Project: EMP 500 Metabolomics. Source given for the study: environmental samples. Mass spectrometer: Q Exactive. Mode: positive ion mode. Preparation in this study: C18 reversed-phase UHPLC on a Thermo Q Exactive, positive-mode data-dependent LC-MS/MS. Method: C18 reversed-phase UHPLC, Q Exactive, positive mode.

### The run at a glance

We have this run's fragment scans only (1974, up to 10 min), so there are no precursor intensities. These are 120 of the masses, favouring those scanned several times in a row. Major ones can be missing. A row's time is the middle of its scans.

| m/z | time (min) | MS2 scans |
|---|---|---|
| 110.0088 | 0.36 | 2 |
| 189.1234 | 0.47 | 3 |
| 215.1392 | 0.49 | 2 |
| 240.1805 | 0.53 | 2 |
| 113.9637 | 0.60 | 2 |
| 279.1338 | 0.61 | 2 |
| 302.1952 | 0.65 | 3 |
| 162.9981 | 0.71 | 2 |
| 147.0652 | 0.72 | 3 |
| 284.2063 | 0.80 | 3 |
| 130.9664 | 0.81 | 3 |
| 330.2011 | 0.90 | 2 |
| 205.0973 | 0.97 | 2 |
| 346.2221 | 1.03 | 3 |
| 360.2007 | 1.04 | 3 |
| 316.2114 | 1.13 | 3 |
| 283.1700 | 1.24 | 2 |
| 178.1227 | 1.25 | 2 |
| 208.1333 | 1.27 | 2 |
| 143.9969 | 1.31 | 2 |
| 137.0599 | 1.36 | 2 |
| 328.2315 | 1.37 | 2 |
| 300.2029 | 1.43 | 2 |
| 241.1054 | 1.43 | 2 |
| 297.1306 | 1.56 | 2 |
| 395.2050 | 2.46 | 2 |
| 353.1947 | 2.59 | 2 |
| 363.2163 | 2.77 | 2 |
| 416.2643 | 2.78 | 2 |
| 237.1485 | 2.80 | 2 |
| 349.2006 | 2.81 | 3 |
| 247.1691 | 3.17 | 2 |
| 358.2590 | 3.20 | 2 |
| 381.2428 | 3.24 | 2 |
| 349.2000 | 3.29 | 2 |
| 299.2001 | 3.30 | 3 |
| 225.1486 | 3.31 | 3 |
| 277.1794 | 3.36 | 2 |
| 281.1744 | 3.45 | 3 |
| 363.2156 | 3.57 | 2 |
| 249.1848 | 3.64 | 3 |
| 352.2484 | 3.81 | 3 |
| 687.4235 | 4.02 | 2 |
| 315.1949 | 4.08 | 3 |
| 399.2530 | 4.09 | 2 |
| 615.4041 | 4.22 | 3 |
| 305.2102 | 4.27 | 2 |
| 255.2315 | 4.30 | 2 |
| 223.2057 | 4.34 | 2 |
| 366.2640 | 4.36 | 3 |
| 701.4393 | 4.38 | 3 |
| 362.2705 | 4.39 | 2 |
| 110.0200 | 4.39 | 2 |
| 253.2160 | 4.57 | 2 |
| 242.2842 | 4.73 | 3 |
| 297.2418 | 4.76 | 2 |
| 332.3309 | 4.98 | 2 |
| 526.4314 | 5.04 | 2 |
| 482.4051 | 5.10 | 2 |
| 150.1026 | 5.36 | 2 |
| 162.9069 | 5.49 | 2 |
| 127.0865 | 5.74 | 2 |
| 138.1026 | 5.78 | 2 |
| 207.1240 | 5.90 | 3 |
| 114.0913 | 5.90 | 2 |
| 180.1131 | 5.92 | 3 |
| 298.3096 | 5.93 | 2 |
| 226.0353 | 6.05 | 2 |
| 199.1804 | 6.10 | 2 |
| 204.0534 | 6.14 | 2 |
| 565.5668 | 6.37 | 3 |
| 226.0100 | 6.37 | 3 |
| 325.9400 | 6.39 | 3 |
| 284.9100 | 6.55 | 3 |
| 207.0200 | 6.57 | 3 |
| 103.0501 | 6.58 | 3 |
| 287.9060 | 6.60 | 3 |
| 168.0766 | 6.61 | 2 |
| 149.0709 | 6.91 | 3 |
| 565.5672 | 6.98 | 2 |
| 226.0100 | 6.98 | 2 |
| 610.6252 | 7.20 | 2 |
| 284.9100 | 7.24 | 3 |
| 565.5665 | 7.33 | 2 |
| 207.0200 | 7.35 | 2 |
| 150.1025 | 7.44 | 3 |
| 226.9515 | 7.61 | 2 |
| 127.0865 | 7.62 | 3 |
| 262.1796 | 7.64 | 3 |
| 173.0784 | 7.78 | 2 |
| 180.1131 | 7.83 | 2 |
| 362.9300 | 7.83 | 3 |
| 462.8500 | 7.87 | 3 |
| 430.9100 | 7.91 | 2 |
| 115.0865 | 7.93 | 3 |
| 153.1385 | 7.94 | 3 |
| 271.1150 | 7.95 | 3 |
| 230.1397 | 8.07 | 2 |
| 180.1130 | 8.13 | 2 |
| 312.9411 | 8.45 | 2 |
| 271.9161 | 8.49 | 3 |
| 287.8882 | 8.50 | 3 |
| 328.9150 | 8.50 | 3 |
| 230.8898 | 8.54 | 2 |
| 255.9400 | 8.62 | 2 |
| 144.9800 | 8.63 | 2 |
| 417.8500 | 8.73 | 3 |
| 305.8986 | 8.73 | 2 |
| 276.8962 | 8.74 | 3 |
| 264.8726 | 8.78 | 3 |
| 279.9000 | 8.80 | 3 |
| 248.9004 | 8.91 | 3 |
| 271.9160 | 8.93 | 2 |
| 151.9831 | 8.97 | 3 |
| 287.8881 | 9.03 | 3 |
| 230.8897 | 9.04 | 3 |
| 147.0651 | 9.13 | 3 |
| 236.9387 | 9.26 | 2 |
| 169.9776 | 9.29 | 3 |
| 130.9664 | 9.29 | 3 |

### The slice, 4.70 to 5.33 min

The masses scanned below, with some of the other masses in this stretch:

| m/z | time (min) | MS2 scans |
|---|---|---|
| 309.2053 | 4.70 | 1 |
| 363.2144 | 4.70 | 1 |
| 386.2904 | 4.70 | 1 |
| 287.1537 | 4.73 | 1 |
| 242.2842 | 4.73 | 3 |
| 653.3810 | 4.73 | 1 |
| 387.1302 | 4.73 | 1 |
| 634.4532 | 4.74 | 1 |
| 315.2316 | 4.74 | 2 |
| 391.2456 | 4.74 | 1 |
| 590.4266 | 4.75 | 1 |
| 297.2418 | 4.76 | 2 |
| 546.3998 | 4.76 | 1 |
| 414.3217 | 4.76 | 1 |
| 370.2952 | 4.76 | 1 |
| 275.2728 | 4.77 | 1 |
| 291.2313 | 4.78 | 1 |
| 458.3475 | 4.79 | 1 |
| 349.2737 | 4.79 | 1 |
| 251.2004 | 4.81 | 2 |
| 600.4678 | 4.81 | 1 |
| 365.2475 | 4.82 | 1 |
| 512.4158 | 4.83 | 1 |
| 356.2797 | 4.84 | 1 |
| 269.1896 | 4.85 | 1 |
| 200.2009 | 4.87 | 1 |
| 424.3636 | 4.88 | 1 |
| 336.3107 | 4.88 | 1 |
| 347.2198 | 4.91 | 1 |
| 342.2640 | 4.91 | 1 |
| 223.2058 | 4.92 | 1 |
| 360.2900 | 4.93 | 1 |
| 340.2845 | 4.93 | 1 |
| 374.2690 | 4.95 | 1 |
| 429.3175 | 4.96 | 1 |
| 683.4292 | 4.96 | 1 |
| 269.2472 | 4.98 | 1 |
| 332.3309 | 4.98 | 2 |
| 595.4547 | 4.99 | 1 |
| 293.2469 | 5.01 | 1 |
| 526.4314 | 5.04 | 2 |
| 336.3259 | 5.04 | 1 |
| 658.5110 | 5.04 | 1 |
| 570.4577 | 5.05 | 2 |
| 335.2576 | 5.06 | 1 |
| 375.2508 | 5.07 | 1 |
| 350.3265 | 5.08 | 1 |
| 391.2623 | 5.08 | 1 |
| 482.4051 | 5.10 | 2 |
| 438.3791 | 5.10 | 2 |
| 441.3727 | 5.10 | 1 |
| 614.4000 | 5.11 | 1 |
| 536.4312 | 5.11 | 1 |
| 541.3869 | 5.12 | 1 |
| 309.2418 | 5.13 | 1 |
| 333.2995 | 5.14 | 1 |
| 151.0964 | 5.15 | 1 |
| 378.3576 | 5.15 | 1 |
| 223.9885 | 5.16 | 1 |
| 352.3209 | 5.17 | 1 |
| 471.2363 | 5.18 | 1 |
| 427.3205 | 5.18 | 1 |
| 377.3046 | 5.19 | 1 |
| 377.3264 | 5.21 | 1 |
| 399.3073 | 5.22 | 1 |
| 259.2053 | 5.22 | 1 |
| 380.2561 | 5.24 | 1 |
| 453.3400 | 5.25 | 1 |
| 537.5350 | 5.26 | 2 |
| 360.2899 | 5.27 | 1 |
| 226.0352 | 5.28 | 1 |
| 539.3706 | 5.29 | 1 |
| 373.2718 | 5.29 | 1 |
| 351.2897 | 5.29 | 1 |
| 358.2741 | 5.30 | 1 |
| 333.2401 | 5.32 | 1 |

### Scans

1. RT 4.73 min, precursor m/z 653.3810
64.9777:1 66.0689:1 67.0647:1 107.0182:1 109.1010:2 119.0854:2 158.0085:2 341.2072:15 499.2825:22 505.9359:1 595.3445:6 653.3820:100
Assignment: Assigned ions: 341.2072 C20H30NaO3+, 109.1010 C8H13+. Ion formula probably C40H54NaO6+.

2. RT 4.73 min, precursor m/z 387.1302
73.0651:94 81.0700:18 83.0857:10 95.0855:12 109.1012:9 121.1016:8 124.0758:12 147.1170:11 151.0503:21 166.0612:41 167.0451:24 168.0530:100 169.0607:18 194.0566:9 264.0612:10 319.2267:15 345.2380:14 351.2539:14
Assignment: Small ions: 169.0607 C7H9N2O3+, 147.1170 C11H15+, 95.0855 C7H11+, 81.0700 C6H9+, 73.0651 C4H9O+.

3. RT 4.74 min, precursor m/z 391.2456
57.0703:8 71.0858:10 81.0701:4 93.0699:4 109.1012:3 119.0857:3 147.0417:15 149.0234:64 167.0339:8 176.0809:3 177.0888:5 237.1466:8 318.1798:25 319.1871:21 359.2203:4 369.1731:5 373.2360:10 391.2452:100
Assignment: Fragment formulas: 373.2360 C21H34NaO4+, 319.1871 C17H28NaO4+, 149.0234 C8H5O3+, 147.0417 C7H8NaO2+. Ion C21H36NaO5+, likely [M+Na]+ of C21H36O5; structure open.

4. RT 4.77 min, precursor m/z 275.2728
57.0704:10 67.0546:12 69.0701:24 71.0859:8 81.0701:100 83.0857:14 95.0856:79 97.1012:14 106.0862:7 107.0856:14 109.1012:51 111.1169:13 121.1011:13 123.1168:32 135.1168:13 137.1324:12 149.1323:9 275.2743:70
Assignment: Fragments: 123.1168 C9H15+, 109.1012 C8H13+, 95.0856 C7H11+, 81.0701 C6H9+. Composition C20H35+; not identified further.
Possible structures for C20H36O [M+H-H2O]+ (probability):
icosa-9,11,14-trien-8-ol, CCCCCC=CCC=CC=CC(O)CCCCCCC: 0.06
6R,7S-Epoxy-3Z,9Z-eicosadiene, CCC=CCC1OC1CC=CCCCCCCCCCC: 0.04
not listed: 0.90

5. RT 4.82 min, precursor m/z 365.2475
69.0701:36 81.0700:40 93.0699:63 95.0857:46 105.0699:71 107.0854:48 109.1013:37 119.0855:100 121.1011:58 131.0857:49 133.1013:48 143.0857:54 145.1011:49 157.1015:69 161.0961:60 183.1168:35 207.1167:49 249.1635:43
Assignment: Peaks explained: 157.1015 C12H13+, 119.0855 C9H11+, 105.0699 C8H9+. Composition C25H33O2+; not identified further.

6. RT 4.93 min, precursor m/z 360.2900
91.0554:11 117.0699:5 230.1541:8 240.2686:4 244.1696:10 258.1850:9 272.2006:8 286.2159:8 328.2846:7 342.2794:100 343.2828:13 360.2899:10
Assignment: Peaks explained: 342.2794 C23H36NO+, 244.1696 C16H22NO+. Ion C23H38NO2+, likely [M+H]+ of C23H37NO2; structure open.

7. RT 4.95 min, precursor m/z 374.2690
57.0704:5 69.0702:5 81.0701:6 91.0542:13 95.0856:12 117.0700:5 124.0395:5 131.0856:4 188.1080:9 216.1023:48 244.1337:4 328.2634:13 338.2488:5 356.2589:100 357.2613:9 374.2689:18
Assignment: Assigned ions: 356.2589 C23H34NO2+, 328.2634 C22H34NO+, 216.1023 C13H14NO2+, 91.0542 C7H7+. Ion C23H36NO3+, likely [M+H]+ of C23H35NO3; structure open.

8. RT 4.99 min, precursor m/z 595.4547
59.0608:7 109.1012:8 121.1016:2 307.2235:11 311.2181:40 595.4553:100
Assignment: Small ions: 109.1012 C8H13+, 59.0608 C2H7N2+.

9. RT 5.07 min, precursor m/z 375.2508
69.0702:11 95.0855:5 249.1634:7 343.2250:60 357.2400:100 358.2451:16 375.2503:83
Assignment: Fragments: 357.2400 C21H34NaO3+, 343.2250 C20H32NaO3+, 95.0855 C7H11+, 69.0702 C5H9+. Ion C21H36NaO4+, likely [M+Na]+ of C21H36O4; structure open.

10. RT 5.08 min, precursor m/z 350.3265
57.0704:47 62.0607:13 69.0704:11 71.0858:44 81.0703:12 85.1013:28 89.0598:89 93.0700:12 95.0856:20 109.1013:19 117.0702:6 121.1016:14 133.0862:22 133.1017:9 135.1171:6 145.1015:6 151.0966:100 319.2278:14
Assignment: Assigned product ions: 151.0966 C6H15O4+, 85.1013 C6H13+, 71.0858 C5H11+, 57.0704 C4H9+. Tentatively 2-[2-(2-tridecoxyethoxy)ethoxy]ethanol, CCCCCCCCCCCCCOCCOCCOCCO or a related isomer (C19H40O4, [M+NH4]+). Class: Organooxygen compounds.

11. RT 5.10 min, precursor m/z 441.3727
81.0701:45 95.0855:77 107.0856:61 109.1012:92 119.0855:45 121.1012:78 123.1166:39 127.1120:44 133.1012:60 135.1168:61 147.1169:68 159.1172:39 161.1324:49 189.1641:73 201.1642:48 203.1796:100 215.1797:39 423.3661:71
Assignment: Ion formula probably C30H49O2+. This scan alone may not settle the call.

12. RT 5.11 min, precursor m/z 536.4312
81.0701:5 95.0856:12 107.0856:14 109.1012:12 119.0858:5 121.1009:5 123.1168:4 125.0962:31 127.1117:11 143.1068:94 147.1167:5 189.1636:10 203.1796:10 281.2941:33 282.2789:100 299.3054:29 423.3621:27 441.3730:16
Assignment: Fragments: 282.2789 C18H36NO+, 143.1068 C8H15O2+. Ion formula probably C32H58NO5+.

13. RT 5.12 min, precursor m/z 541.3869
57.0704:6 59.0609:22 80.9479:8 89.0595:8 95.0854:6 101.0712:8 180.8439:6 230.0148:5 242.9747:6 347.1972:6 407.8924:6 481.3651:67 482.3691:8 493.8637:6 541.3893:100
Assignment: Neutral losses: C2H4O2 to 481.3651. Small ions: 101.0712 C4H9N2O+, 95.0854 C7H11+, 89.0595 C4H9O2+, 59.0609 C2H7N2+, 57.0704 C4H9+.

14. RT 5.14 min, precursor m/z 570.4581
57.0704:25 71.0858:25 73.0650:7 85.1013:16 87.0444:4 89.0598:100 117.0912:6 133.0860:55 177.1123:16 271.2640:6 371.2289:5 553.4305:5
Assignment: Fragments: 133.0860 C6H13O3+, 89.0598 C4H9O2+, 71.0858 C5H11+. Tentatively CCCCCCCCCCCCCOCCOCCOCCOCCOCCOCCOCCOCCO or a related isomer (C29H60O9, [M+NH4]+). Class: Organooxygen compounds.
Possible structures for C29H60O9 [M+NH4]+ (probability):
CCCCCCCCCCCCCOCCOCCOCCOCCOCCOCCOCCOCCO: 0.41
CC(C)CCCCCCCCCCOCCOCCOCCOCCOCCOCCOCCOCCO: 0.10
not listed: 0.49

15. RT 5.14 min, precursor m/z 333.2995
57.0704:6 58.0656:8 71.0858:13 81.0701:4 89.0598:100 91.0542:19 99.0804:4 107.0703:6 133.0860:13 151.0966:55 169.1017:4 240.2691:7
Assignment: Comes out with scan 10, and together they fit one molecule, C19H40O4, as [M+NH4]+ there and [M+H]+ here. That would make the ion C19H41O4+.
Possible structures for C19H40O4 [M+H]+ (probability):
2-[2-(2-tridecoxyethoxy)ethoxy]ethanol, CCCCCCCCCCCCCOCCOCCOCCO: 0.51
not listed: 0.49

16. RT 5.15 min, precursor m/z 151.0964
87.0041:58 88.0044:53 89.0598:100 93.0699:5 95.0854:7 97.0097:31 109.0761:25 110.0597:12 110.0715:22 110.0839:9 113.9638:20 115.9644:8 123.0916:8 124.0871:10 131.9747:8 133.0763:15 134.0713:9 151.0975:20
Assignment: Ion formula probably C6H15O4+. May be an in-source fragment.

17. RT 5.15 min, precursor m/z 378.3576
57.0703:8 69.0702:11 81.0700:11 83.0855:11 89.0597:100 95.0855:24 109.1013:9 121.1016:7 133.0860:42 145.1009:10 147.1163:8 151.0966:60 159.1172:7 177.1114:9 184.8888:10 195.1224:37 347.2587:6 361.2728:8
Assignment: Ion formula probably C21H48NO4+. This scan alone may not settle the call.
Possible structures for C21H44O4 [M+NH4]+ (probability):
2-[2-(2-pentadecoxyethoxy)ethoxy]ethanol, CCCCCCCCCCCCCCCOCCOCCOCCO: 0.24
1-[2-[2-(2-heptoxyethoxy)ethoxy]ethoxy]octane, CCCCCCCCOCCOCCOCCOCCCCCCC: 0.05
not listed: 0.71

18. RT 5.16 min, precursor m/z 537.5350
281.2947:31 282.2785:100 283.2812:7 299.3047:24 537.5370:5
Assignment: Peaks explained: 282.2785 C18H36NO+, 281.2947 C18H37N2+. Tentatively N-[2-(hexadecanoylamino)ethyl]hexadecanamide, CCCCCCCCCCCCCCCC(=O)NCCNC(=O)CCCCCCCCCCCCCCC or a related isomer (C34H68N2O2, [M+H]+). Class: Fatty Acyls.

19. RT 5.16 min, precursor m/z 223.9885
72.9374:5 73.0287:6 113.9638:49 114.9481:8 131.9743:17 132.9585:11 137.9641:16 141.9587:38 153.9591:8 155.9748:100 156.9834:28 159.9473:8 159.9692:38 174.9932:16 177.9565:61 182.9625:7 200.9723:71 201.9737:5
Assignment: Likely inorganic or metal-containing ion.

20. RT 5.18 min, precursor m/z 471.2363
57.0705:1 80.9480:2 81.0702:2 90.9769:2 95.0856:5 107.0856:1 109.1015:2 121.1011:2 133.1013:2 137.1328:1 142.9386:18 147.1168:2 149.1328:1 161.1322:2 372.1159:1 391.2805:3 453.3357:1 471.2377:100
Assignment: Neutral losses: SO3 to 391.2805. Small ions: 133.1013 C10H13+, 121.1011 C9H13+, 109.1015 C8H13+, 95.0856 C7H11+, 81.0702 C6H9+.

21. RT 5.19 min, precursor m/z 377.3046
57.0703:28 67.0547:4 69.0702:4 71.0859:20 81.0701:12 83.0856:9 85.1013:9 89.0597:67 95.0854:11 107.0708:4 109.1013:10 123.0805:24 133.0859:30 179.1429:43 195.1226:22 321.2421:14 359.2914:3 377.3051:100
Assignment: Neutral losses: C4H8 to 321.2421. Fragments: 179.1429 C12H19O+, 123.0805 C8H11O+, 71.0859 C5H11+, 57.0703 C4H9+. Ion formula probably C24H41O3+.
Possible structures for C24H40O3 [M+H]+ (probability):
CCCCCc1oc(C=CCCCCCCCCCCC(=O)O)c(C)c1C (in silico): 0.20
not listed: 0.80

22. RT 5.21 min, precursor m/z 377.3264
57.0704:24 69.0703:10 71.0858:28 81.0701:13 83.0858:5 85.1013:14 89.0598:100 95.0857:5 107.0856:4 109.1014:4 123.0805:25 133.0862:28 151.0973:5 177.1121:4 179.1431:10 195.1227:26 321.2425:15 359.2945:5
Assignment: Peaks explained: 195.1227 C8H19O5+, 123.0805 C8H11O+, 71.0858 C5H11+, 57.0704 C4H9+. Tentatively 2-[2-[2-(2-tridecoxyethoxy)ethoxy]ethoxy]ethanol, CCCCCCCCCCCCCOCCOCCOCCOCCO or a related isomer (C21H44O5, [M+H]+). Class: Organooxygen compounds.

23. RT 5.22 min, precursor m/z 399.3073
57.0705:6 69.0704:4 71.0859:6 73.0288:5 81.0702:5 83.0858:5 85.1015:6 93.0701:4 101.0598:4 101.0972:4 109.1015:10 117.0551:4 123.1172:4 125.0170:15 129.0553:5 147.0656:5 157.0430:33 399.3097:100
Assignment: Appears at about the same time as scan 22, and together they fit one molecule, C21H44O5, as [M+H]+ there and [M+Na]+ here. So this ion is probably C21H44NaO5+.

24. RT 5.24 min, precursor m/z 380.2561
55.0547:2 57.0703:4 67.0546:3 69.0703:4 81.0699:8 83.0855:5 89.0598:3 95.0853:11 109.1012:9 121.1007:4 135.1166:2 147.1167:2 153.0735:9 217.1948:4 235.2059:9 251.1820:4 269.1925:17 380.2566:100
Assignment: Ion formula probably C20H39KNO3+. This ion alone may not settle the call.

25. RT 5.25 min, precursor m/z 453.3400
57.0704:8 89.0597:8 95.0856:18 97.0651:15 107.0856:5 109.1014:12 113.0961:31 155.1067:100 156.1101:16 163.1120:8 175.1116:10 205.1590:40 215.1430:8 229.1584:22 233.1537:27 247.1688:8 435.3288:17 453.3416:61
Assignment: Neutral losses: H2O to 435.3288. Small ions: 109.1014 C8H13+, 97.0651 C6H9O+, 95.0856 C7H11+, 89.0597 C4H9O2+, 57.0704 C4H9+. Formula candidates: C27H49O3S+ 0.45.

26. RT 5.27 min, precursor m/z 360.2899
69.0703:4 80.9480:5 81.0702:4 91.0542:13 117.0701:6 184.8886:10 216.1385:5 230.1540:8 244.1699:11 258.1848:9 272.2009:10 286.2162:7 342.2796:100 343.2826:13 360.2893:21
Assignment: Peaks explained: 342.2796 C23H36NO+, 244.1699 C16H22NO+, 91.0542 C7H7+. Ion C23H38NO2+, likely [M+H]+ of C23H37NO2; structure open.

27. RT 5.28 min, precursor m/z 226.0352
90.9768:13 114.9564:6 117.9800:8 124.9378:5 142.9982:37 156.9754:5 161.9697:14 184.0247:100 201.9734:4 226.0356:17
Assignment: Likely inorganic or metal-containing ion. This scan alone may not settle the call.

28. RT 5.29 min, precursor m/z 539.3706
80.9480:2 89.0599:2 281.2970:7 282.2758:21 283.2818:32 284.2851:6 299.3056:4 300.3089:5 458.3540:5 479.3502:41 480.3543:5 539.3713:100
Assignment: Neutral losses: C2H4O2 to 479.3502. Ion formula probably C32H52NaO5+.

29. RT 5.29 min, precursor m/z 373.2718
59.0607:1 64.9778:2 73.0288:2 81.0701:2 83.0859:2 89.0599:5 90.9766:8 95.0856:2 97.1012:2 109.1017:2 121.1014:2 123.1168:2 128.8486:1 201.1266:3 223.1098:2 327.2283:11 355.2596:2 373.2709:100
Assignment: Small ions: 121.1014 C9H13+, 95.0856 C7H11+, 89.0599 C4H9O2+, 81.0701 C6H9+, 73.0288 C3H5O2+. Possible markers: 89.0599 (polyethylene glycol unit).

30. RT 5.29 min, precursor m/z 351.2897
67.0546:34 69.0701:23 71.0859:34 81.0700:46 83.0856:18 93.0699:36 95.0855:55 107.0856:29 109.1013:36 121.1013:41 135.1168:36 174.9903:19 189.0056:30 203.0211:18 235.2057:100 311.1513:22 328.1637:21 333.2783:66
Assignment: Fragment formulas: 333.2783 C22H37O2+, 235.2057 C16H27O+, 121.1013 C9H13+, 95.0855 C7H11+, 93.0699 C7H9+, 81.0700 C6H9+. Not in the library, but it fragments like FA 18:3;O offset by +56.0626 = +C4H8. Likely C22H38O3, observed as [M+H]+. Treat the relationship as a lead only.

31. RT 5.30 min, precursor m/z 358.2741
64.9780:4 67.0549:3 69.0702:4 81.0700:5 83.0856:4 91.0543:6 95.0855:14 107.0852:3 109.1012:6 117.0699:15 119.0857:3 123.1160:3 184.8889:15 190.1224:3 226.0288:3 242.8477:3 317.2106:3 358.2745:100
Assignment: Ion formula probably C23H36NO2+. This scan alone may not settle the call.

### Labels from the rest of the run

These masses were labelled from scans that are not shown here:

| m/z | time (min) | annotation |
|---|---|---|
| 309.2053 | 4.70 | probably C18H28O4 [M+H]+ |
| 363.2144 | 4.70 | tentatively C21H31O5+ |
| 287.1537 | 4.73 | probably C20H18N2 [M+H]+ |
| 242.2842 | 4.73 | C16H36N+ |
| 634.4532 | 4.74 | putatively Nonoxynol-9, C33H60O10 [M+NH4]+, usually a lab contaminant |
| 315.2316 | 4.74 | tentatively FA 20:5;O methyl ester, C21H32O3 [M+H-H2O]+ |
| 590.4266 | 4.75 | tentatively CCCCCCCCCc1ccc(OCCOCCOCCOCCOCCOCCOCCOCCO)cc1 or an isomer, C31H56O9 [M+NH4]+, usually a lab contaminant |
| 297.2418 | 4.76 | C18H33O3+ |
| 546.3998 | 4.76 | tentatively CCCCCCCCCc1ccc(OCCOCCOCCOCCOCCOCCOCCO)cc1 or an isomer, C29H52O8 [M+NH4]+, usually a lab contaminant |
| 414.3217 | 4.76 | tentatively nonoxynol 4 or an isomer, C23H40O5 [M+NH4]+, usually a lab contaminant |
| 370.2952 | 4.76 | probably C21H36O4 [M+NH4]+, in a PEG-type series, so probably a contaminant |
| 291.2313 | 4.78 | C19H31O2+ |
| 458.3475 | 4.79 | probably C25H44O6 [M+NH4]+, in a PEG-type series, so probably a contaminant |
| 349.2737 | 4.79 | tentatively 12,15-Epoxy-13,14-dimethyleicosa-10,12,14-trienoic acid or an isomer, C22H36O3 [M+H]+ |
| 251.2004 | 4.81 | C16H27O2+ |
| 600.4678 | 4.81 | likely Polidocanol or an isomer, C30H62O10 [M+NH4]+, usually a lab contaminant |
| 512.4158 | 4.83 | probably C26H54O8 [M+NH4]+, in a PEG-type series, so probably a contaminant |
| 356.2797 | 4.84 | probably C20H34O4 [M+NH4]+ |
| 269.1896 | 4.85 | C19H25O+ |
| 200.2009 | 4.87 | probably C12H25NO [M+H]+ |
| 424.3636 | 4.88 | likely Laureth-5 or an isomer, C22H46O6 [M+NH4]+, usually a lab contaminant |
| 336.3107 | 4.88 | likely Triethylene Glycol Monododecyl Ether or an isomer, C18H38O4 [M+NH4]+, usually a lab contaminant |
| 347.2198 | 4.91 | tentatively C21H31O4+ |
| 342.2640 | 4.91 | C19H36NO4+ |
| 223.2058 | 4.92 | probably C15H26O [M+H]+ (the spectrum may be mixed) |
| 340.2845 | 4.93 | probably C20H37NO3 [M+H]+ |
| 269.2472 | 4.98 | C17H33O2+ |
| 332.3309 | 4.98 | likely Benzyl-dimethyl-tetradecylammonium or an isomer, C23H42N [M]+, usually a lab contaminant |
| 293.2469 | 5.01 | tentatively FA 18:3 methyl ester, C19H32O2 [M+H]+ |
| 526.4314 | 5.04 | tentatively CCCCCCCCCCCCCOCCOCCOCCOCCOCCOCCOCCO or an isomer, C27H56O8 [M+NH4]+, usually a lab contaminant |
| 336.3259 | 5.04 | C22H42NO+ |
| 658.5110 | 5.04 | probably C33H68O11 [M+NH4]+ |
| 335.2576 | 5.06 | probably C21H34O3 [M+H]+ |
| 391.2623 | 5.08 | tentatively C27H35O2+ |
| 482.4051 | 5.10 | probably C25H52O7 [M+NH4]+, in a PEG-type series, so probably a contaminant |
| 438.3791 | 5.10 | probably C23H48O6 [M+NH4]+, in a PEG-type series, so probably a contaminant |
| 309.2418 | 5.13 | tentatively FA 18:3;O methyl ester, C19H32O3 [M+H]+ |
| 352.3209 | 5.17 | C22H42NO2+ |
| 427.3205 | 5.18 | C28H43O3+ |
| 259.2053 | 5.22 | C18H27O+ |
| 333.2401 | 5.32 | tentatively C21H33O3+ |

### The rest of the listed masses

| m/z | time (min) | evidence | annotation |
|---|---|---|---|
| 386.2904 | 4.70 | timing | probably [M+NH4]+ of the molecule that gives 391.2456 (C21H36O5) |
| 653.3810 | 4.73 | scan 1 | tentatively C40H54NaO6+ |
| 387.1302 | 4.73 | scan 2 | unlabelled |
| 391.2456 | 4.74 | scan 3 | probably C21H36O5 [M+Na]+ |
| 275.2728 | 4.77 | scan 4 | C20H35+ |
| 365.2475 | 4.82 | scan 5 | C25H33O2+ |
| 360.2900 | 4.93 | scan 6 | probably C23H37NO2 [M+H]+ |
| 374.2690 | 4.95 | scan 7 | probably C23H35NO3 [M+H]+ |
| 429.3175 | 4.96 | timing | probably [M+Na]+ of the molecule that gives 424.3636 (likely Laureth-5 or an isomer), usually a lab contaminant |
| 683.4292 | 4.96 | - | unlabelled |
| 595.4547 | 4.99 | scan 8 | unlabelled |
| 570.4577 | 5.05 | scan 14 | tentatively CCCCCCCCCCCCCOCCOCCOCCOCCOCCOCCOCCOCCO or an isomer, C29H60O9 [M+NH4]+, usually a lab contaminant |
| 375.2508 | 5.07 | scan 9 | probably C21H36O4 [M+Na]+ |
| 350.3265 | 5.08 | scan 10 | tentatively 2-[2-(2-tridecoxyethoxy)ethoxy]ethanol or an isomer, C19H40O4 [M+NH4]+, usually a lab contaminant |
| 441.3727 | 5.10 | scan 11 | tentatively C30H49O2+ |
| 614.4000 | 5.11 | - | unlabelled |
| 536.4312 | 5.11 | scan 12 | tentatively C32H58NO5+ |
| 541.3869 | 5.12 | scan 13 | unlabelled |
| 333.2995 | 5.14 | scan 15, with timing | probably [M+H]+ of the molecule that gives 350.3265 (tentatively 2-[2-(2-tridecoxyethoxy)ethoxy]ethanol or an isomer), usually a lab contaminant |
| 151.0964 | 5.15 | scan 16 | tentatively C6H15O4+ |
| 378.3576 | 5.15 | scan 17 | tentatively C21H48NO4+ |
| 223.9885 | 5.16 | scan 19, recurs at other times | probably an inorganic or metal-containing ion (perhaps background, or a peak's tail) |
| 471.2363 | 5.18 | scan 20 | unlabelled |
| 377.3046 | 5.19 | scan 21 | tentatively C24H41O3+ |
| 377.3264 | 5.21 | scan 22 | tentatively 2-[2-[2-(2-tridecoxyethoxy)ethoxy]ethoxy]ethanol or an isomer, C21H44O5 [M+H]+, usually a lab contaminant |
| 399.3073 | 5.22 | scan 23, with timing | probably [M+Na]+ of the molecule that gives 377.3264 (C21H44O5), usually a lab contaminant |
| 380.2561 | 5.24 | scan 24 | tentatively C20H39KNO3+ |
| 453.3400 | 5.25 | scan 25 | unlabelled |
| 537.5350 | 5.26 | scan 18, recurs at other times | tentatively N-[2-(hexadecanoylamino)ethyl]hexadecanamide or an isomer, C34H68N2O2 [M+H]+, usually a lab contaminant (perhaps background, or a peak's tail) |
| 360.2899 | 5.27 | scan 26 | probably C23H37NO2 [M+H]+ |
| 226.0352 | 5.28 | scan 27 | probably an inorganic or metal-containing ion |
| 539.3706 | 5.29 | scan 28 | tentatively C32H52NaO5+ |
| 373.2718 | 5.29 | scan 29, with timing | probably [M+Na]+ of the molecule that gives 351.2897 (C22H38O3) |
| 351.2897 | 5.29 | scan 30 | probably C22H38O3 [M+H]+ |
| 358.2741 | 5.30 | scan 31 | tentatively C23H36NO2+ |

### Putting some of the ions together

- At 4.74 min, 2 masses probably come from one molecule, C21H36O5: 391.2456 [M+Na]+ and 386.2904 [M+NH4]+.
- At 4.88 min, 2 masses probably come from one molecule, likely Laureth-5 or an isomer (C22H46O6), usually a lab contaminant: 424.3636 [M+NH4]+ and 429.3175 [M+Na]+.
- At 5.08 min, 2 masses probably come from one molecule, tentatively 2-[2-(2-tridecoxyethoxy)ethoxy]ethanol or an isomer (C19H40O4), usually a lab contaminant: 350.3265 [M+NH4]+ and 333.2995 [M+H]+.
- At 5.21 min, 2 masses probably come from one molecule, tentatively 2-[2-[2-(2-tridecoxyethoxy)ethoxy]ethoxy]ethanol or an isomer (C21H44O5), usually a lab contaminant: 377.3264 [M+H]+ and 399.3073 [M+Na]+.
- At 5.29 min, 2 masses probably come from one molecule, C22H38O3: 351.2897 [M+H]+ and 373.2718 [M+Na]+.